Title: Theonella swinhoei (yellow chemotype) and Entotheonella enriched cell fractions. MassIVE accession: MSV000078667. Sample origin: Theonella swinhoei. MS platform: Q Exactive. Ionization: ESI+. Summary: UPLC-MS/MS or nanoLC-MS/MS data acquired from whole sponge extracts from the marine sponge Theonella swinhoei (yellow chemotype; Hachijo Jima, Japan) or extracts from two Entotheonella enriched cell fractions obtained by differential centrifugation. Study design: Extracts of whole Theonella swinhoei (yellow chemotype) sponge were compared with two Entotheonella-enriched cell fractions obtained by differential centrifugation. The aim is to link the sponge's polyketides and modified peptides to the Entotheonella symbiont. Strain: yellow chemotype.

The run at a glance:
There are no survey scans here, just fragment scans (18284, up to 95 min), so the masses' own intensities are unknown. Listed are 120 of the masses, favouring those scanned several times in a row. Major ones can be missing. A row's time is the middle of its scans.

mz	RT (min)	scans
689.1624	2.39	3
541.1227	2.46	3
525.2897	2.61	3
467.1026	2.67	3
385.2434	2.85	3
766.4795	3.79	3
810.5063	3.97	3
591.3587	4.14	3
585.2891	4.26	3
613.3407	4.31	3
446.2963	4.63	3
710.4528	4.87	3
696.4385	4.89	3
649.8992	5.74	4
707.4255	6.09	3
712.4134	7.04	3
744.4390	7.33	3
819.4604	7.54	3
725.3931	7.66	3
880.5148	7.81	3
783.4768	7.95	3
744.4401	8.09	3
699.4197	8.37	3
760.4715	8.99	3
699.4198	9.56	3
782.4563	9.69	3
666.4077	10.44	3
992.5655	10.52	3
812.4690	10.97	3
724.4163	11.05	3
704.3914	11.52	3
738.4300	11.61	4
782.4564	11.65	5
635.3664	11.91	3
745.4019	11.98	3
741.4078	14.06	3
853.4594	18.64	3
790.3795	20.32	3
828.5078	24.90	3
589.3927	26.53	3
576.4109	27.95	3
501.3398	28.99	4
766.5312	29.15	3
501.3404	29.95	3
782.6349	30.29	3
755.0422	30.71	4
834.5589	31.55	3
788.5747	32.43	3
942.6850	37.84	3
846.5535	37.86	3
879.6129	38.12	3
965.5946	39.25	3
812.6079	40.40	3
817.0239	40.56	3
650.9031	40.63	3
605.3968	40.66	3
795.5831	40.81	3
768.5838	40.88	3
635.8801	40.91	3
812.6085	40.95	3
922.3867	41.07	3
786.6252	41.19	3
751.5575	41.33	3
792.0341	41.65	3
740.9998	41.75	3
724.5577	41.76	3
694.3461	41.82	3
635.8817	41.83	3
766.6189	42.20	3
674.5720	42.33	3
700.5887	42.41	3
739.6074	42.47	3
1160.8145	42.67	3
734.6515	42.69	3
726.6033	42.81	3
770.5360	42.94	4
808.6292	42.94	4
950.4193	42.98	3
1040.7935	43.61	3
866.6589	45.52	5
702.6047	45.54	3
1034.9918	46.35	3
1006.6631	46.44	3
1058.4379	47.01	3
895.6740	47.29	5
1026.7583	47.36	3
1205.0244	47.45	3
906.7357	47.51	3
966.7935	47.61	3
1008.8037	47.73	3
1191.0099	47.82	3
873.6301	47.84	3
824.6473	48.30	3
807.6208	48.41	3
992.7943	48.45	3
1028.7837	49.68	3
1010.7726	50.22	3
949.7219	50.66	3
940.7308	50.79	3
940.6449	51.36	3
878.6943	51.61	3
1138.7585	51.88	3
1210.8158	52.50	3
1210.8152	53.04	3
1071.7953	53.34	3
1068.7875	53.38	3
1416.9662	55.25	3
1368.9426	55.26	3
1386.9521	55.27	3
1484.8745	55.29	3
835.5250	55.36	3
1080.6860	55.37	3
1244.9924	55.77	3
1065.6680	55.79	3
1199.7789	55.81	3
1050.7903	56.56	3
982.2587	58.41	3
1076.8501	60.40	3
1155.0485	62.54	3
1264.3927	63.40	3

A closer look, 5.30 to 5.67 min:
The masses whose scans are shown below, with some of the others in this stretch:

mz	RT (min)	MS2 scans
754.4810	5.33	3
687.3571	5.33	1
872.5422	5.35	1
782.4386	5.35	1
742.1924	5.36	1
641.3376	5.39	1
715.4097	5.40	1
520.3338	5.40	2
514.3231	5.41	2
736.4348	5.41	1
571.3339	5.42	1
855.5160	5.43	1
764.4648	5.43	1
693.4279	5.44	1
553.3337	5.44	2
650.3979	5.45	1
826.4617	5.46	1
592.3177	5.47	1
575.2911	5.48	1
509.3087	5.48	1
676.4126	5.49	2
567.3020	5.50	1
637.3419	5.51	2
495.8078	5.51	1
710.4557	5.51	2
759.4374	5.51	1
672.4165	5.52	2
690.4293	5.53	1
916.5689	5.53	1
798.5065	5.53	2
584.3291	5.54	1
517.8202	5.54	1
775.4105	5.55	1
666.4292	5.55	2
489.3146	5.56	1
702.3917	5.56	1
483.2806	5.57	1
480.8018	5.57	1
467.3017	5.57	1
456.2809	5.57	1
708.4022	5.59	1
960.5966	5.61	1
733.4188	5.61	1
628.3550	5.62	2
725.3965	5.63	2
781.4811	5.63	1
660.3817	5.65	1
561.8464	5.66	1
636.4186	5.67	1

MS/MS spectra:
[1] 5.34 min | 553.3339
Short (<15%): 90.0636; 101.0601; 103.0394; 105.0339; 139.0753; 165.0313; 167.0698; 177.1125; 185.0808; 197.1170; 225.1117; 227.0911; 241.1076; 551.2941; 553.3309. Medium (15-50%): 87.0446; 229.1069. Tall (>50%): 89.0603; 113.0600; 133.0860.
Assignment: Low-mass fragments fit 89.0603 C4H9O2+, 87.0446 C4H7O2+. Candidate ion formulas, none certain: C30H49O9+ 0.13. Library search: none.

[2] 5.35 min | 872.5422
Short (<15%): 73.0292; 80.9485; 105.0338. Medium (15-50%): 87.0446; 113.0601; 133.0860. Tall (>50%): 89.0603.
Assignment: [M+NH4]+ of C38H78O20; best candidate, uncertain: OCCOCCOCCOCCOCCOCCOCCOCCOCCOCCOCCOCCOCCOCCOCCOCCOCCOCCOCCO. Confidence 0.70. Likely class: Organooxygen compounds.
Annotated peaks:
  73.0292 = C3H5O2+
  87.0446 = C4H7O2+
  89.0603 = C4H9O2+
  105.0338 = C7H5O+
  113.0601 = C6H9O2+
Structure candidates for C38H78O20 [M+NH4]+, most likely first:
  OCCOCCOCCOCCOCCOCCOCCOCCOCCOCCOCCOCCOCCOCCOCCOCCOCCOCCOCCO: 70%
  not listed: 30%

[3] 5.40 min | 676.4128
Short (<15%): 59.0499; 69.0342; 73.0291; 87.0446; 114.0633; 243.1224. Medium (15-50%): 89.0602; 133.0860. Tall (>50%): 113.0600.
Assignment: C30H62NO15+; most likely C30H58O15 as [M+NH4]+. No structure assigned. Confidence 0.71.
Annotated peaks:
  59.0499 = C3H7O+
  69.0342 = C4H5O+
  73.0291 = C3H5O2+
  87.0446 = C4H7O2+
  89.0602 = C4H9O2+
  113.0600 = C6H9O2+
  243.1224 = C12H19O5+
Structure candidates for C30H58O15 [M+NH4]+, most likely first:
  C=C(C)C(=O)OCCOCCOCCOCCOCCOCCOCCOCCOCCOCCOCCOCCOCCO: 60%
  not listed: 40%

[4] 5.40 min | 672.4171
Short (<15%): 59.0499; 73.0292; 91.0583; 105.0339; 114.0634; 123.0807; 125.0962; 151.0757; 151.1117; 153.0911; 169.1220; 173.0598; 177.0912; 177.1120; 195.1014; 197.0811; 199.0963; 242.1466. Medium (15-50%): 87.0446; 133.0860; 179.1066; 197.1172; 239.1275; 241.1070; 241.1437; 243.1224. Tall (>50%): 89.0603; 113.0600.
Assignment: Tentative composition C31H62NO14+. Confidence 0.61.
Annotated peaks:
  59.0499 = C3H7O+
  73.0292 = C3H5O2+
  87.0446 = C4H7O2+
  89.0603 = C4H9O2+
  105.0339 = C7H5O+
  113.0600 = C6H9O2+
  123.0807 = C8H11O+
  125.0962 = C8H13O+
  151.0757 = C9H11O2+
  151.1117 = C10H15O+
  153.0911 = C9H13O2+
  169.1220 = C10H17O2+
  177.0912 = C11H13O2+
  177.1120 = C8H17O4+
  179.1066 = C11H15O2+
  195.1014 = C11H15O3+
  197.0811 = C10H13O4+
  197.1172 = C11H17O3+
  199.0963 = C10H15O4+
  239.1275 = C13H19O4+
  241.1070 = C12H17O5+
  241.1437 = C13H21O4+
  243.1224 = C12H19O5+

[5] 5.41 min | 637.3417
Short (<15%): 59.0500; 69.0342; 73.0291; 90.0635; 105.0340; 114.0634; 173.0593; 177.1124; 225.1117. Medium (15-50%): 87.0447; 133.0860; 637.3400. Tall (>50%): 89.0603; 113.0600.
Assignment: Tentative composition C28H54NaO14+. Another ion of the same compound would help confirm this. Confidence 0.63.
Annotated peaks:
  59.0500 = C3H7O+
  69.0342 = C4H5O+
  73.0291 = C3H5O2+
  87.0447 = C4H7O2+
  89.0603 = C4H9O2+
  105.0340 = C7H5O+
  113.0600 = C6H9O2+
  177.1124 = C8H17O4+
  637.3400 = C28H54NaO14+ (precursor)

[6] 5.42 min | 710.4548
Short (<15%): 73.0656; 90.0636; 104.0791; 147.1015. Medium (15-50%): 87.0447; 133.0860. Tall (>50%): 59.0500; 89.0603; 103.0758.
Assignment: [M+NH4]+ of C31H64O16; best candidate, uncertain: COCCOCCOCCOCCOCCOCCOCCOCCOCCOCCOCCOCCOCCOCCOCCO. Confidence 0.53. Likely class: Organooxygen compounds.
Annotated peaks:
  59.0500 = C3H7O+
  73.0656 = C4H9O+
  87.0447 = C4H7O2+
  89.0603 = C4H9O2+
  103.0758 = C5H11O2+
  147.1015 = C7H15O3+
Structure candidates for C31H64O16 [M+NH4]+, most likely first:
  COCCOCCOCCOCCOCCOCCOCCOCCOCCOCCOCCOCCOCCOCCOCCO: 53%
  not listed: 47%

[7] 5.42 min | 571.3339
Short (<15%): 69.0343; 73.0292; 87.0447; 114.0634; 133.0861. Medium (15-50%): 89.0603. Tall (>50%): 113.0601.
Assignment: Tentative composition C26H51O13+. Confidence 0.61.
Annotated peaks:
  69.0343 = C4H5O+
  73.0292 = C3H5O2+
  87.0447 = C4H7O2+
  89.0603 = C4H9O2+
  113.0601 = C6H9O2+
Structure candidates for C26H50O13 [M+H]+, most likely first:
  C=C(C)C(=O)OCCOCCOCCOCCOCCOCCOCCOCCOCCOCCOCCO: 40%
  not listed: 60%

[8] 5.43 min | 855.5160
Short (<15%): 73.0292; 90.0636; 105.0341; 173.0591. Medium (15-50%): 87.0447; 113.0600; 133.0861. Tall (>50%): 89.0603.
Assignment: Appears at about the same time as scan 2, and together they fit one molecule, C38H78O20, as [M+NH4]+ there and [M+H]+ here. The ion is then C38H79O20+.
Annotated peaks:
  73.0292 = C3H5O2+
  87.0447 = C4H7O2+
  89.0603 = C4H9O2+
  105.0341 = C7H5O+
  113.0600 = C6H9O2+
Structure candidates for C38H78O20 [M+H]+, most likely first:
  OCCOCCOCCOCCOCCOCCOCCOCCOCCOCCOCCOCCOCCOCCOCCOCCOCCOCCOCCO: 39%
  not listed: 61%

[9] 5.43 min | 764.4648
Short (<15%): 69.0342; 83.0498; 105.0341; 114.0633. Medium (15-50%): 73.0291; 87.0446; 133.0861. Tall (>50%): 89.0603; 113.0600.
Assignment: Tentatively C=C(C)C(=O)OCCOCCOCCOCCOCCOCCOCCOCCOCCOCCOCCOCCOCCOCCOCCO or a related isomer (C34H66O17, [M+NH4]+). Confidence 0.52.
Annotated peaks:
  69.0342 = C4H5O+
  73.0291 = C3H5O2+
  83.0498 = C5H7O+
  87.0446 = C4H7O2+
  89.0603 = C4H9O2+
  105.0341 = C7H5O+
  113.0600 = C6H9O2+
Structure candidates for C34H66O17 [M+NH4]+, most likely first:
  C=C(C)C(=O)OCCOCCOCCOCCOCCOCCOCCOCCOCCOCCOCCOCCOCCOCCOCCO: 36%
  not listed: 64%

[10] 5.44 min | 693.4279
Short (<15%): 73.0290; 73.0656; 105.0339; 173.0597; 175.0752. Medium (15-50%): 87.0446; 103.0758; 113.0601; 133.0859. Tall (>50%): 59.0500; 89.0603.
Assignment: Appears at about the same time as scan 6, and the two masses fit one molecule, C31H64O16, as [M+NH4]+ there and [M+H]+ here. So this ion is probably C31H65O16+.
Annotated peaks:
  59.0500 = C3H7O+
  73.0290 = C3H5O2+
  73.0656 = C4H9O+
  87.0446 = C4H7O2+
  89.0603 = C4H9O2+
  103.0758 = C5H11O2+
  105.0339 = C7H5O+
  113.0601 = C6H9O2+
  175.0752 = C11H11O2+

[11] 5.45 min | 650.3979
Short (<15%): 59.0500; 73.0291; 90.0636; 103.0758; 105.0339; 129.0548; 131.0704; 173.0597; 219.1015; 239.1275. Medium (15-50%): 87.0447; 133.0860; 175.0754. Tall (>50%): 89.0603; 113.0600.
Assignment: Tentative composition C28H60NO15+. Another ion of the same compound would help confirm this. Confidence 0.76.
Annotated peaks:
  59.0500 = C3H7O+
  73.0291 = C3H5O2+
  87.0447 = C4H7O2+
  89.0603 = C4H9O2+
  103.0758 = C5H11O2+
  105.0339 = C7H5O+
  113.0600 = C6H9O2+
  129.0548 = C6H9O3+
  131.0704 = C6H11O3+
  175.0754 = C11H11O2+
  219.1015 = C13H15O3+
  239.1275 = C13H19O4+

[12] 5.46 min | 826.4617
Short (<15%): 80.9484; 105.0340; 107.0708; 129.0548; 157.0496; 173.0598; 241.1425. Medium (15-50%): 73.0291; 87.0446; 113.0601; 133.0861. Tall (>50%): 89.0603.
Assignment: Low-mass fragments fit 89.0603 C4H9O2+, 87.0446 C4H7O2+, 73.0291 C3H5O2+. No confident formula. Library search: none.

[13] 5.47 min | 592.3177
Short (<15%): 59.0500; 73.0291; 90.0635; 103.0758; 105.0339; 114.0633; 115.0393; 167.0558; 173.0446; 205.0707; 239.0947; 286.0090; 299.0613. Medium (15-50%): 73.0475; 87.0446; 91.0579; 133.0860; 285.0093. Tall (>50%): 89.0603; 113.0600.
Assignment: Low-mass fragments fit 89.0603 C4H9O2+, 87.0446 C4H7O2+, 73.0291 C3H5O2+, 59.0500 C3H7O+. No confident formula. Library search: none.

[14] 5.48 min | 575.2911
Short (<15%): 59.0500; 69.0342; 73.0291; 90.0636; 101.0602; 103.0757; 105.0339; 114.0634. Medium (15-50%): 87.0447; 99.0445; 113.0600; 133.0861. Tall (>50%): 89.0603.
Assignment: Low-mass fragments fit 89.0603 C4H9O2+, 87.0447 C4H7O2+, 73.0291 C3H5O2+, 59.0500 C3H7O+. Candidate ion formulas, none certain: C24H47O15+ 0.11. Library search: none.

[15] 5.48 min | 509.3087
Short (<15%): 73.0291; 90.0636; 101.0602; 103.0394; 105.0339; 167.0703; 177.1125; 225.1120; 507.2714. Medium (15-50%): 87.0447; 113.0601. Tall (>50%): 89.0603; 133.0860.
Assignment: Low-mass fragments fit 89.0603 C4H9O2+, 87.0447 C4H7O2+, 73.0291 C3H5O2+. Candidate ion formulas, none certain: C28H45O8+ 0.17. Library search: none.

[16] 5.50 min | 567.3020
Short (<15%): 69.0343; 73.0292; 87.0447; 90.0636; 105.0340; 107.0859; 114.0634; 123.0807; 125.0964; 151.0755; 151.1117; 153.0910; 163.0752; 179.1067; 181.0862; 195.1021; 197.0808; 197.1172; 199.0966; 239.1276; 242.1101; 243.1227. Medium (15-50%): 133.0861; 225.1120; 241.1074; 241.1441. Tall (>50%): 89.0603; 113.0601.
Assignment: Low-mass fragments fit 89.0603 C4H9O2+, 87.0447 C4H7O2+, 73.0292 C3H5O2+. Candidate ion formulas, none certain: C26H47O13+ 0.22. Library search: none.

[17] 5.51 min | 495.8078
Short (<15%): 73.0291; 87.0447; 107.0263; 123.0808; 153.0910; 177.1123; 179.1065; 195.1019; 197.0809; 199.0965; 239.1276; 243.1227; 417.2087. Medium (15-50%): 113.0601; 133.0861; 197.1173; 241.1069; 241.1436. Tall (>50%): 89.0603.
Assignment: Low-mass fragments fit 89.0603 C4H9O2+, 87.0447 C4H7O2+, 73.0291 C3H5O2+. No confident formula. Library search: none.

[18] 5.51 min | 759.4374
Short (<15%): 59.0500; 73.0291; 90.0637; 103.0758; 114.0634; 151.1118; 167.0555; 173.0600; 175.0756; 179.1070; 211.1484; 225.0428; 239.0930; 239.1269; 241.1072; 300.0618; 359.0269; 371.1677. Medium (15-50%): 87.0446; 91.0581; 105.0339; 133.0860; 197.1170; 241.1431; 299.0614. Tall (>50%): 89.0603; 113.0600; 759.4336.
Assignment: C33H68NaO17+; most likely C33H68O17 as [M+Na]+. No structure assigned. Another ion of the same compound would help confirm this. Confidence 0.84.
Annotated peaks:
  59.0500 = C3H7O+
  73.0291 = C3H5O2+
  87.0446 = C4H7O2+
  89.0603 = C4H9O2+
  103.0758 = C5H11O2+
  105.0339 = C7H5O+
  113.0600 = C6H9O2+
  151.1118 = C10H15O+
  167.0555 = C5H11O6+
  179.1070 = C11H15O2+
  239.0930 = C12H15O5+
  759.4336 = C33H68NaO17+ (precursor)

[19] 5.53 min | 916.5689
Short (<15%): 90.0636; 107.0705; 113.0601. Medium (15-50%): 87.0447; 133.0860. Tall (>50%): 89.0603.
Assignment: Low-mass fragments fit 89.0603 C4H9O2+, 87.0447 C4H7O2+. No confident formula. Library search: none.

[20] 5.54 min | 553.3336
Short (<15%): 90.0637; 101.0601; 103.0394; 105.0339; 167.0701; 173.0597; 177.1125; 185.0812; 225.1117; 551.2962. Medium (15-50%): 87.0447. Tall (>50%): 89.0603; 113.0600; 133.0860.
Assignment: Low-mass fragments fit 89.0603 C4H9O2+, 87.0447 C4H7O2+. No confident formula. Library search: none.

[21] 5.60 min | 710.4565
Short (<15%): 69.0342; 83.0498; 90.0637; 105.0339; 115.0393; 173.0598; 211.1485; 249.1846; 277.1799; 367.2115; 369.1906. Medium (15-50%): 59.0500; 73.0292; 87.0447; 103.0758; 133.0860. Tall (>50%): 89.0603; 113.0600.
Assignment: C31H68NO16+; most likely C31H64O16 as [M+NH4]+. No structure assigned. Confidence 0.93.
Annotated peaks:
  59.0500 = C3H7O+
  69.0342 = C4H5O+
  73.0292 = C3H5O2+
  83.0498 = C5H7O+
  87.0447 = C4H7O2+
  89.0603 = C4H9O2+
  103.0758 = C5H11O2+
  105.0339 = C7H5O+
  113.0600 = C6H9O2+
  115.0393 = C5H7O3+
  211.1485 = C16H19+
  249.1846 = C16H25O2+
  277.1799 = C17H25O3+
  367.2115 = C20H31O6+
  369.1906 = C19H29O7+
Structure candidates for C31H64O16 [M+NH4]+, most likely first:
  COCCOCCOCCOCCOCCOCCOCCOCCOCCOCCOCCOCCOCCOCCOCCO: 53%
  not listed: 47%

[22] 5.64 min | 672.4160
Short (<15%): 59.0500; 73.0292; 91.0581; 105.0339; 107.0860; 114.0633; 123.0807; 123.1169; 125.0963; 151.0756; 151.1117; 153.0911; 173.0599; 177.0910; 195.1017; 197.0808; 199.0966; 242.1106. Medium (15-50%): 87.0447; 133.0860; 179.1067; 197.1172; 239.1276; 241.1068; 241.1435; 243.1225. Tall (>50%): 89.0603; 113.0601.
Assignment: Tentative composition C31H62NO14+. Confidence 0.61.
Annotated peaks:
  59.0500 = C3H7O+
  73.0292 = C3H5O2+
  87.0447 = C4H7O2+
  89.0603 = C4H9O2+
  105.0339 = C7H5O+
  107.0860 = C8H11+
  113.0601 = C6H9O2+
  123.0807 = C8H11O+
  123.1169 = C9H15+
  125.0963 = C8H13O+
  151.0756 = C9H11O2+
  151.1117 = C10H15O+
  153.0911 = C9H13O2+
  177.0910 = C11H13O2+
  179.1067 = C11H15O2+
  195.1017 = C11H15O3+
  197.0808 = C10H13O4+
  197.1172 = C11H17O3+
  199.0966 = C10H15O4+
  239.1276 = C13H19O4+
  241.1068 = C12H17O5+
  241.1435 = C13H21O4+
  243.1225 = C12H19O5+

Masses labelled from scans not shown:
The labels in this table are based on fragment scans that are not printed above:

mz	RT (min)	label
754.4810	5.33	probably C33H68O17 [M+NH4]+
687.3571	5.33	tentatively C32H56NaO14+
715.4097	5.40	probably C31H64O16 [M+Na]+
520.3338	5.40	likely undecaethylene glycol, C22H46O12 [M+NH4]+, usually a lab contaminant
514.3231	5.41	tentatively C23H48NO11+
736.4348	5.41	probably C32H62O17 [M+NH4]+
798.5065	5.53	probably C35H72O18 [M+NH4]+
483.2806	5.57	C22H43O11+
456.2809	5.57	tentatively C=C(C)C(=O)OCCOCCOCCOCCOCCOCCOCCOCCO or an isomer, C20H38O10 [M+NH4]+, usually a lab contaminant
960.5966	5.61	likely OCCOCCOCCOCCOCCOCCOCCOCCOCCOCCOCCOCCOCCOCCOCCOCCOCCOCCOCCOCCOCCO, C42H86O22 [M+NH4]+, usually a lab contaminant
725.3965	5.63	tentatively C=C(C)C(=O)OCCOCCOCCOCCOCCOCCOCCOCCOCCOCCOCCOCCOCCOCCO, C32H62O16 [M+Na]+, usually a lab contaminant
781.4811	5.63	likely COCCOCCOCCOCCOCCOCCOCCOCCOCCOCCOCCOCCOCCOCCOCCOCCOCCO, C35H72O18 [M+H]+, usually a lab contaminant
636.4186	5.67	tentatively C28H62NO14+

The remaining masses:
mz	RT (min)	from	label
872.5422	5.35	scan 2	tentatively OCCOCCOCCOCCOCCOCCOCCOCCOCCOCCOCCOCCOCCOCCOCCOCCOCCOCCOCCO, C38H78O20 [M+NH4]+, usually a lab contaminant
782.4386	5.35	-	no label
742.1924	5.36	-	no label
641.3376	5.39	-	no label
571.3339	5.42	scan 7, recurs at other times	tentatively C26H51O13+ (perhaps background, or a peak's tail)
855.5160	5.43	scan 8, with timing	probably [M+H]+ of the molecule that gives 872.5422 (C38H78O20), usually a lab contaminant
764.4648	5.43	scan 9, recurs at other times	tentatively C=C(C)C(=O)OCCOCCOCCOCCOCCOCCOCCOCCOCCOCCOCCOCCOCCOCCOCCO or an isomer, C34H66O17 [M+NH4]+, usually a lab contaminant (perhaps background, or a peak's tail)
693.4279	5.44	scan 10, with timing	probably [M+H]+ of the molecule that gives 710.4557 (C31H64O16), usually a lab contaminant
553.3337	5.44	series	probably a PEG-type polymer or detergent, one of a series with steps of C2H4O
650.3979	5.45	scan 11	tentatively C28H60NO15+
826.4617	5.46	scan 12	no label
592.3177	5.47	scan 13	no label
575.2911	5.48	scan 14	no label
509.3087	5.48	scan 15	no label
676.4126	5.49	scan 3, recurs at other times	probably C30H58O15 [M+NH4]+ (perhaps background, or a peak's tail)
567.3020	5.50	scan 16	no label
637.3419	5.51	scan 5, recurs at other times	tentatively C28H54NaO14+ (perhaps background, or a peak's tail)
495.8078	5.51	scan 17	no label
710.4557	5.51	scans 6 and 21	tentatively COCCOCCOCCOCCOCCOCCOCCOCCOCCOCCOCCOCCOCCOCCOCCO, C31H64O16 [M+NH4]+, usually a lab contaminant
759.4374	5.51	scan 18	probably C33H68O17 [M+Na]+
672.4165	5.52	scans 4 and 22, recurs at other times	tentatively C31H62NO14+ (perhaps background, or a peak's tail)
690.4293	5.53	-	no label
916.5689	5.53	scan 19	no label
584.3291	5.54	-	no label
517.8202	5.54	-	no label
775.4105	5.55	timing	probably [M+K]+ of the molecule that gives 759.4374 (C33H68O17)
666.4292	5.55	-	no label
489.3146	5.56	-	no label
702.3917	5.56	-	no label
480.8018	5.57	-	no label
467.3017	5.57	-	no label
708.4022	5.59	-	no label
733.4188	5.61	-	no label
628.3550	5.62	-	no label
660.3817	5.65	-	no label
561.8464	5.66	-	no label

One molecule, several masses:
- At 5.35 min, 2 masses probably come from one molecule, tentatively OCCOCCOCCOCCOCCOCCOCCOCCOCCOCCOCCOCCOCCOCCOCCOCCOCCOCCOCCO (C38H78O20), usually a lab contaminant: 872.5422 [M+NH4]+ and 855.5160 [M+H]+.
- At 5.51 min, 2 masses probably come from one molecule, tentatively COCCOCCOCCOCCOCCOCCOCCOCCOCCOCCOCCOCCOCCOCCOCCO (C31H64O16), usually a lab contaminant: 710.4557 [M+NH4]+ and 693.4279 [M+H]+.
- At 5.51 min, 2 masses probably come from one molecule, C33H68O17: 759.4374 [M+Na]+ and 775.4105 [M+K]+.